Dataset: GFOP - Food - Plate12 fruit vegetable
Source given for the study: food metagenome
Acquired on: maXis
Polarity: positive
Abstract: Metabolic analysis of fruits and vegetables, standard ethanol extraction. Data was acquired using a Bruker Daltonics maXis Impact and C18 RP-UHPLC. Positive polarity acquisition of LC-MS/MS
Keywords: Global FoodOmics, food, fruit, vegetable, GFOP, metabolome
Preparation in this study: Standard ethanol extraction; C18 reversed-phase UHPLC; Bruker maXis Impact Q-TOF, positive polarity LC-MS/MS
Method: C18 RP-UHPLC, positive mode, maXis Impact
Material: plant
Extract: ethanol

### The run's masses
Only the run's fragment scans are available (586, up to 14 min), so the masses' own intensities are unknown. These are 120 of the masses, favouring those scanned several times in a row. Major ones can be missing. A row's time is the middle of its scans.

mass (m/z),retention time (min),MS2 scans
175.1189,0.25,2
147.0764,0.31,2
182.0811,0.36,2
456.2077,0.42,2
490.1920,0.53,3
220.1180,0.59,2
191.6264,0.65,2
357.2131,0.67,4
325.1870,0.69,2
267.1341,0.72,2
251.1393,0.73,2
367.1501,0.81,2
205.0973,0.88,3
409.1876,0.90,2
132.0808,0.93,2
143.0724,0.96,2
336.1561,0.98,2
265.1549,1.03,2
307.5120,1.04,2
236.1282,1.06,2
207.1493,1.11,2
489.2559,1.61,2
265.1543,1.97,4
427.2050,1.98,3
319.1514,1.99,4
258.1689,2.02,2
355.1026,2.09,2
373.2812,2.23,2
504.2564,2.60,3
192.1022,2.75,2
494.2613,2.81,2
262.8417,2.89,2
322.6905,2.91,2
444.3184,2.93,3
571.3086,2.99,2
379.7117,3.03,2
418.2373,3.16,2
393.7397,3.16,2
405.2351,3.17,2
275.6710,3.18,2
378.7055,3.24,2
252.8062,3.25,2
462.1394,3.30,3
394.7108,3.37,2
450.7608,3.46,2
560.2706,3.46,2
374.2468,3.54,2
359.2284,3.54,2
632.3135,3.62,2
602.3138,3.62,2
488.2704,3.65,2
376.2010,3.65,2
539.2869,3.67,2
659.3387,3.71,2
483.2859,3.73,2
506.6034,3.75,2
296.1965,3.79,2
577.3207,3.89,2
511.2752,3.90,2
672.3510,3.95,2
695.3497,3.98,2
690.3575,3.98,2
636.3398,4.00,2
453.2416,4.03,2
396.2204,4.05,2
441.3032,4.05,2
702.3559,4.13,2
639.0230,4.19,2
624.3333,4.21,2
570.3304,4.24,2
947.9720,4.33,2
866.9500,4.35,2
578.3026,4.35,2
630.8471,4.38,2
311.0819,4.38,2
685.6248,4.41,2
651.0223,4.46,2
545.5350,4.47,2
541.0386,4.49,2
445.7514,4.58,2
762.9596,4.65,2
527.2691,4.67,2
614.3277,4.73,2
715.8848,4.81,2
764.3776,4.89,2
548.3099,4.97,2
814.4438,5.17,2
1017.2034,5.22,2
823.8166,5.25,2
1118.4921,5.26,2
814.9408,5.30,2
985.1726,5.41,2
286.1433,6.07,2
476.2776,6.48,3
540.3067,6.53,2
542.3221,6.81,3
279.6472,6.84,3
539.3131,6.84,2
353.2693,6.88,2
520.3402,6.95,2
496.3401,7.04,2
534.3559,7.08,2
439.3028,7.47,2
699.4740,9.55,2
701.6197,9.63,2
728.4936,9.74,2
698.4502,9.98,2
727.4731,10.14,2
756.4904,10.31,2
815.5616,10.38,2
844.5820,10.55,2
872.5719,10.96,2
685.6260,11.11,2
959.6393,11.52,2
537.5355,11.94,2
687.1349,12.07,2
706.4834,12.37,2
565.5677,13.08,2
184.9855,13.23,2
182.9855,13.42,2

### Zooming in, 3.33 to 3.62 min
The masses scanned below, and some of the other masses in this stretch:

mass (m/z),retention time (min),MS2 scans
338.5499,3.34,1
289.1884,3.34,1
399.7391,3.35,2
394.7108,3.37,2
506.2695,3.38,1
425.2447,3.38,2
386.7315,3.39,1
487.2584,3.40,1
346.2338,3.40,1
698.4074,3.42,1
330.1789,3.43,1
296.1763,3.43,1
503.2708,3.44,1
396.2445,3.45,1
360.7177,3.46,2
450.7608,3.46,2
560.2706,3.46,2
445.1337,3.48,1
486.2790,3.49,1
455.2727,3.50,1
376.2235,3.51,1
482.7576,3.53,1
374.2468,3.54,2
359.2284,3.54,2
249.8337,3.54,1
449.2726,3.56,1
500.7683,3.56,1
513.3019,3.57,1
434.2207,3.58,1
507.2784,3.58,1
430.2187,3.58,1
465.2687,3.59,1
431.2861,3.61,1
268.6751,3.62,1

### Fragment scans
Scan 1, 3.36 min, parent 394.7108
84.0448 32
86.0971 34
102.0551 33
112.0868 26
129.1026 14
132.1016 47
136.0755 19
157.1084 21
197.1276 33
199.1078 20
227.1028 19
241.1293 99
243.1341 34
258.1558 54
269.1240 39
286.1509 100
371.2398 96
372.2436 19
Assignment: Small ions: 157.1084 C6H13N4O+, 112.0868 C5H10N3+, 102.0551 C4H8NO2+, 86.0971 C5H12N+, 84.0448 C4H6NO+. Possible markers: 86.0971 (leucine or isoleucine immonium), 84.0448 (glutamate or glutamine fragment).

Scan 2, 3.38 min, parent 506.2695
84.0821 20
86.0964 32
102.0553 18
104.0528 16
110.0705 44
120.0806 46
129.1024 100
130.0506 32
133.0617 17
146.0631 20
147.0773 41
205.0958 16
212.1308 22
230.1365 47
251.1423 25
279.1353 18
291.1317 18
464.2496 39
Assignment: Small ions: 130.0506 C5H8NO3+, 102.0553 C4H8NO2+, 86.0964 C5H12N+. Possible markers: 86.0964 (leucine or isoleucine immonium).

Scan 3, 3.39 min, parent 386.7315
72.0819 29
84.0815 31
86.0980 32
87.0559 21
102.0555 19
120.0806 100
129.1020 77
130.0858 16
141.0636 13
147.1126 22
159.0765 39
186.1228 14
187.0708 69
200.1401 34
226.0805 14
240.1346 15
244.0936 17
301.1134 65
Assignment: Small ions: 159.0765 C6H11N2O3+, 147.1126 C6H15N2O2+, 102.0555 C4H8NO2+, 87.0559 C3H7N2O+, 84.0815 C5H10N+. Possible markers: 84.0815 (lysine or pipecolate immonium).

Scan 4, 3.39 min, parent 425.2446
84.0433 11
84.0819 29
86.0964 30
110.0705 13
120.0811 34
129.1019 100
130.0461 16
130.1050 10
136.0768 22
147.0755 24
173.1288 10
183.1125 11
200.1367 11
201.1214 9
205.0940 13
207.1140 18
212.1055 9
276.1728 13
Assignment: Small ions: 173.1288 C8H17N2O2+, 86.0964 C5H12N+. Possible markers: 86.0964 (leucine or isoleucine immonium).

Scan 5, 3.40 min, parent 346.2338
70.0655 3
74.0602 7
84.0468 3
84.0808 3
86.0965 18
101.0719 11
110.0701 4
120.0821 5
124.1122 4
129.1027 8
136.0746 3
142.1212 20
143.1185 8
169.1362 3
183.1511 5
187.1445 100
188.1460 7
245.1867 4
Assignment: Ion C16H32N3O5+, likely [M+H]+ of C16H31N3O5; structure open. Class: Polypeptides.
Annotated peaks: 187.1445 = C9H19N2O2+ | 143.1185 = C7H15N2O+ | 101.0719 = C4H9N2O+ | 86.0965 = C5H12N+ | 74.0602 = C3H8NO+
Structure candidates for C16H31N3O5 [M+H]+, most likely first: Thr-Ile-Leu, CCC(C)C(NC(=O)C(N)C(C)O)C(=O)NC(CC(C)C)C(=O)O, p=0.10 | Thr-Ile-Ile, CCC(C)C(NC(=O)C(NC(=O)C(N)C(C)O)C(C)CC)C(=O)O, p=0.08 | Thr-Leu-Ile, CCC(C)C(NC(=O)C(CC(C)C)NC(=O)C(N)C(C)O)C(=O)O, p=0.05 | Thr-Leu-Leu, CC(C)CC(NC(=O)C(CC(C)C)NC(=O)C(N)C(C)O)C(=O)O, p=0.04 | other, p=0.73

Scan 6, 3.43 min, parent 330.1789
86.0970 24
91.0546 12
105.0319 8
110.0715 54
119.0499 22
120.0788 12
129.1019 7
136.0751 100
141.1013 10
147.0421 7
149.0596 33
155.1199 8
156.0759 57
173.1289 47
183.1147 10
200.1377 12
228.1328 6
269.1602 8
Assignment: Small ions: 173.1289 C8H17N2O2+, 110.0715 C5H8N3+, 91.0546 C7H7+, 86.0970 C5H12N+. Possible markers: 110.0715 (histidine immonium), 86.0970 (leucine or isoleucine immonium).

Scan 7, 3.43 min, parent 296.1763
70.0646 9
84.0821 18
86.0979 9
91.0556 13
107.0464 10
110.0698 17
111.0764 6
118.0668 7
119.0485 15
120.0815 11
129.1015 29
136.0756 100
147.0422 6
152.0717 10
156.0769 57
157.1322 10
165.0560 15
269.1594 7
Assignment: Small ions: 136.0756 C8H10NO+, 70.0646 C4H8N+. Possible markers: 136.0756 (tyrosine immonium).

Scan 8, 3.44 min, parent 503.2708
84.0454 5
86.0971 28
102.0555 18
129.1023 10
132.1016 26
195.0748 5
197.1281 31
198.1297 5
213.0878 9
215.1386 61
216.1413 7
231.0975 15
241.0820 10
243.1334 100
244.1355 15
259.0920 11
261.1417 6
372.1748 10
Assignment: [M+H]+ of C22H38N4O9; a weak lead is CC(C)CC(N)C(=O)NC(CCC(=O)O)C(=O)NC(CCC(=O)O)C(=O)NC(CC(C)C)C(=O)O or something close to it. Class: Polypeptides.
Annotated peaks: 259.0920 = C10H15N2O6+ | 243.1334 = C11H19N2O4+ | 241.0820 = C10H13N2O5+ | 231.0975 = C9H15N2O5+ | 215.1386 = C10H19N2O3+ | 213.0878 = C9H13N2O4+ | 197.1281 = C10H17N2O2+ | 132.1016 = C6H14NO2+ | 102.0555 = C4H8NO2+ | 86.0971 = C5H12N+ | 84.0454 = C4H6NO+
Structure candidates for C22H38N4O9 [M+H]+, most likely first: CC(C)CC(N)C(=O)NC(CCC(=O)O)C(=O)NC(CCC(=O)O)C(=O)NC(CC(C)C)C(=O)O, p=0.34 | other, p=0.66

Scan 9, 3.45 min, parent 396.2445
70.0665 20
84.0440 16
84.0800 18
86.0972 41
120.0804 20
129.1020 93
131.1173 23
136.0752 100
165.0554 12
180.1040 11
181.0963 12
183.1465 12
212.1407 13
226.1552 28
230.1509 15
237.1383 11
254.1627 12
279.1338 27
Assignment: Small ions: 86.0972 C5H12N+, 84.0440 C4H6NO+. Possible markers: 86.0972 (leucine or isoleucine immonium), 84.0440 (glutamate or glutamine fragment).

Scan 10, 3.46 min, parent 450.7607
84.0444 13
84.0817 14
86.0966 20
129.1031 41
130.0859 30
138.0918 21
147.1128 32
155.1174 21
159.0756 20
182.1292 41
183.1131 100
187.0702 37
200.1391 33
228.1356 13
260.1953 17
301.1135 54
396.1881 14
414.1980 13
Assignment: Small ions: 147.1128 C6H15N2O2+, 138.0918 C8H12NO+, 86.0966 C5H12N+, 84.0444 C4H6NO+. Possible markers: 86.0966 (leucine or isoleucine immonium).

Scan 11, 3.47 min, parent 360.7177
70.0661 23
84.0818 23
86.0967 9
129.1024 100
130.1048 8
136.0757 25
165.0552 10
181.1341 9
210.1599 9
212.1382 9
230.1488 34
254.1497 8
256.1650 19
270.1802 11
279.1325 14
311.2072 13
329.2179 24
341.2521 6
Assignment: Small ions: 136.0757 C8H10NO+, 86.0967 C5H12N+. Possible markers: 136.0757 (tyrosine immonium).

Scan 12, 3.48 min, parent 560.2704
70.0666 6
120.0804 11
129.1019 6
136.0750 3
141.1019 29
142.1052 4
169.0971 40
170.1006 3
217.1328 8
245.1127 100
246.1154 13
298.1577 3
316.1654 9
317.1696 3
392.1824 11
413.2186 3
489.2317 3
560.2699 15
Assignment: Likely CC(N)C(=O)N1CCCC1C(=O)NC(Cc1ccccc1)C(=O)N1CCCC1C(=O)NC(CCC(=O)O)C(=O)O or a close isomer (C27H37N5O8, [M+H]+). Class: Polypeptides.
Annotated peaks: 560.2699 = C27H38N5O8+ precursor | 392.1824 = C19H26N3O6+ | 316.1654 = C17H22N3O3+ | 245.1127 = C10H17N2O5+ | 169.0971 = C8H13N2O2+ | 141.1019 = C7H13N2O+

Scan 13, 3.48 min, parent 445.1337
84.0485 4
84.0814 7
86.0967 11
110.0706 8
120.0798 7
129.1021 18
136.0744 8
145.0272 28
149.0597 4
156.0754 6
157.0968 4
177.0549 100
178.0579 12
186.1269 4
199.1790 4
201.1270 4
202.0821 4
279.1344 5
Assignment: Small ions: 86.0967 C5H12N+, 84.0814 C5H10N+.

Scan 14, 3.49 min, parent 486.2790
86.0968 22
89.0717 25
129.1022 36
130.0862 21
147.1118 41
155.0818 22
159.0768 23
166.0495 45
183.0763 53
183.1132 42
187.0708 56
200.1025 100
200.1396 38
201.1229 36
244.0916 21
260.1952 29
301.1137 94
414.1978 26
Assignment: Small ions: 159.0768 C6H11N2O3+, 155.0818 C7H11N2O2+, 130.0862 C6H12NO2+, 89.0717 C3H9N2O+, 86.0968 C5H12N+. Possible markers: 86.0968 (leucine or isoleucine immonium).

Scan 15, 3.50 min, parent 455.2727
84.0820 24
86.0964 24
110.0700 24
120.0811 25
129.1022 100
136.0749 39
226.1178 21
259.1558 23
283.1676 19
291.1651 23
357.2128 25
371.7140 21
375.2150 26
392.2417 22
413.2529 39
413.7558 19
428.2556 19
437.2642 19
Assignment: Small ions: 86.0964 C5H12N+. Possible markers: 86.0964 (leucine or isoleucine immonium).

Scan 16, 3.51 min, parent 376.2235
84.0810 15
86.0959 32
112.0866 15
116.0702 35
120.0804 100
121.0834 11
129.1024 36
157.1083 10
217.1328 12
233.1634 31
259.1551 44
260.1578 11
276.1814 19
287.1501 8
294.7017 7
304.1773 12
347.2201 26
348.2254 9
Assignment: Ion C20H30N3O4+, likely [M+H]+ of C20H29N3O4; structure open.
Annotated peaks: 347.2201 = C19H29N3O3+• | 304.1773 = C17H24N2O3+• | 217.1328 = C13H17N2O+ | 116.0702 = C5H10NO2+ | 112.0866 = C5H10N3+ | 86.0959 = C5H12N+ | 84.0810 = C5H10N+
Structure candidates for C20H29N3O4 [M+H]+, most likely first: Leu-Phe-Pro, CC(C)CC(N)C(=O)NC(Cc1ccccc1)C(=O)N1CCCC1C(=O)O, p=0.39 | Ile-Phe-Pro, CCC(C)C(N)C(=O)NC(Cc1ccccc1)C(=O)N1CCCC1C(=O)O, p=0.08 | Phe-Leu-Pro, CC(C)CC(NC(=O)C(N)Cc1ccccc1)C(=O)N1CCCC1C(=O)O, p=0.06 | Phe-Ile-Pro, CCC(C)C(NC(=O)C(N)Cc1ccccc1)C(=O)N1CCCC1C(=O)O, p=0.06 | other, p=0.41

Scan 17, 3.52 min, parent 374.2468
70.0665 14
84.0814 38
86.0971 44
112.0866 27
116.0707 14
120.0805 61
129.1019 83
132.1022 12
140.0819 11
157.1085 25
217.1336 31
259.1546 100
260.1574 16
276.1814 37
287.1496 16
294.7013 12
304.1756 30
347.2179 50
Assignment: Small ions: 157.1085 C6H13N4O+, 140.0819 C6H10N3O+, 132.1022 C6H14NO2+, 116.0707 C5H10NO2+, 112.0866 C5H10N3+, 86.0971 C5H12N+, 84.0814 C5H10N+. Possible markers: 86.0971 (leucine or isoleucine immonium), 84.0814 (lysine or pipecolate immonium).

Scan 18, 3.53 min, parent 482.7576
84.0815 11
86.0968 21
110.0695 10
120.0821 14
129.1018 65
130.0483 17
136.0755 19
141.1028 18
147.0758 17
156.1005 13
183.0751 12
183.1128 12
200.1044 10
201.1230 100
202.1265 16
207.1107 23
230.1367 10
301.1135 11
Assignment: Small ions: 141.1028 C7H13N2O+, 86.0968 C5H12N+, 84.0815 C5H10N+. Possible markers: 86.0968 (leucine or isoleucine immonium).

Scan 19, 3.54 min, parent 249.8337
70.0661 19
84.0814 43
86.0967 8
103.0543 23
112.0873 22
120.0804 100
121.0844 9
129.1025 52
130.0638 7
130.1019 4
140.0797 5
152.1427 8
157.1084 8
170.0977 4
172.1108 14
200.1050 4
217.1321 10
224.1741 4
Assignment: Unknown.

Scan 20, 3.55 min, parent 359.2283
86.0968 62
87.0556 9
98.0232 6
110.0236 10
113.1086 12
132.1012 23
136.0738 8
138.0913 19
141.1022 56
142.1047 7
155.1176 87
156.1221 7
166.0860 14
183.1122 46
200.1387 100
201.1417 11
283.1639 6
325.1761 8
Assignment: Ion C16H31N4O5+, likely [M+H]+ of C16H30N4O5; structure open. Class: Polypeptides.
Annotated peaks: 200.1387 = C9H18N3O2+ | 183.1122 = C9H15N2O2+ | 166.0860 = C9H12NO2+ | 155.1176 = C8H15N2O+ | 141.1022 = C7H13N2O+ | 138.0913 = C8H12NO+ | 132.1012 = C6H14NO2+ | 110.0236 = C5H4NO2+ | 98.0232 = C4H4NO2+ | 87.0556 = C3H7N2O+ | 86.0968 = C5H12N+

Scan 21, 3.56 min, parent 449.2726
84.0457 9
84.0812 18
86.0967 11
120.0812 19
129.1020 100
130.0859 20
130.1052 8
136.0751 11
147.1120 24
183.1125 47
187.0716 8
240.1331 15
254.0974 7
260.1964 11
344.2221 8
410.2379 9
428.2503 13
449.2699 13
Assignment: Small ions: 86.0967 C5H12N+, 84.0812 C5H10N+. Possible markers: 84.0812 (lysine or pipecolate immonium).

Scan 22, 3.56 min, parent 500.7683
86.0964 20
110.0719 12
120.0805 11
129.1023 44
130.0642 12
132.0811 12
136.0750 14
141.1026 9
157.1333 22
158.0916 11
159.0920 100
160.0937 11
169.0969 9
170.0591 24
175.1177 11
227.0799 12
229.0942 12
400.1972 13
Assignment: Small ions: 159.0920 C10H11N2+, 141.1026 C7H13N2O+, 132.0811 C9H10N+, 86.0964 C5H12N+. Possible markers: 159.0920 (tryptophan immonium), 86.0964 (leucine or isoleucine immonium).

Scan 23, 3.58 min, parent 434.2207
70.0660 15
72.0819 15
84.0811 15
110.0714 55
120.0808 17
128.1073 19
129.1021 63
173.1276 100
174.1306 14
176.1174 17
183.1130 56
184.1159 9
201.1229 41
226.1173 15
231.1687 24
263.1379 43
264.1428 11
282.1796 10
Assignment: Small ions: 128.1073 C7H14NO+, 110.0714 C5H8N3+, 84.0811 C5H10N+. Possible markers: 110.0714 (histidine immonium).

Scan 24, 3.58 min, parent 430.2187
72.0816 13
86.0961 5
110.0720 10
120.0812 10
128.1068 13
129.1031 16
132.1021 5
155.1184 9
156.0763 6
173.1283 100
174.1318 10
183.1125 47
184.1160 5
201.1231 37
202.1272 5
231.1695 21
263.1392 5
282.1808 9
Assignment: Small ions: 156.0763 C6H10N3O2+, 155.1184 C8H15N2O+, 132.1021 C6H14NO2+.

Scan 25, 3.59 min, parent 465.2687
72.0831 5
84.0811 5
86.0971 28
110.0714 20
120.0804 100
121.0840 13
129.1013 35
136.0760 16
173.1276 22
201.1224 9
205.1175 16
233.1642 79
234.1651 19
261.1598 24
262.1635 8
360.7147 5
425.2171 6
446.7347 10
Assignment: Small ions: 136.0760 C8H10NO+, 110.0714 C5H8N3+, 86.0971 C5H12N+, 84.0811 C5H10N+. Possible markers: 136.0760 (tyrosine immonium), 110.0714 (histidine immonium), 86.0971 (leucine or isoleucine immonium).

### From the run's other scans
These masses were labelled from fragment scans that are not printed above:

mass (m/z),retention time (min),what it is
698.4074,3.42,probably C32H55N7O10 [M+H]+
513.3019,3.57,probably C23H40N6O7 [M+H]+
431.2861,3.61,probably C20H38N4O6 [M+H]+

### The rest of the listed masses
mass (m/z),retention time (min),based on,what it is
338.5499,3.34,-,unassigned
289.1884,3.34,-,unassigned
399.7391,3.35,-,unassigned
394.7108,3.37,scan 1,unassigned
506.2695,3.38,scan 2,unassigned
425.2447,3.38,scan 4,unassigned
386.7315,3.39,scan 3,unassigned
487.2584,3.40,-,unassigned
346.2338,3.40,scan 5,probably C16H31N3O5 [M+H]+
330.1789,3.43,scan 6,unassigned
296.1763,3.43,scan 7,unassigned
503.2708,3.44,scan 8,"tentatively CC(C)CC(N)C(=O)NC(CCC(=O)O)C(=O)NC(CCC(=O)O)C(=O)NC(CC(C)C)C(=O)O or an isomer, C22H38N4O9 [M+H]+"
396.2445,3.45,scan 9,unassigned
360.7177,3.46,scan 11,unassigned
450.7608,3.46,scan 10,unassigned
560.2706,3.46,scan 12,"likely CC(N)C(=O)N1CCCC1C(=O)NC(Cc1ccccc1)C(=O)N1CCCC1C(=O)NC(CCC(=O)O)C(=O)O or an isomer, C27H37N5O8 [M+H]+"
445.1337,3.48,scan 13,unassigned
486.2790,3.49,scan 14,unassigned
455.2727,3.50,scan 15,unassigned
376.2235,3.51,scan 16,probably C20H29N3O4 [M+H]+
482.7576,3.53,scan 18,unassigned
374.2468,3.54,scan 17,unassigned
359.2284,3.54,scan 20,probably C16H30N4O5 [M+H]+
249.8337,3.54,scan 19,unassigned
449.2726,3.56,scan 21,unassigned
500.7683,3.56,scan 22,unassigned
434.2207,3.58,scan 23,unassigned
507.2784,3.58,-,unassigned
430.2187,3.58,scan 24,unassigned
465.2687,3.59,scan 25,unassigned
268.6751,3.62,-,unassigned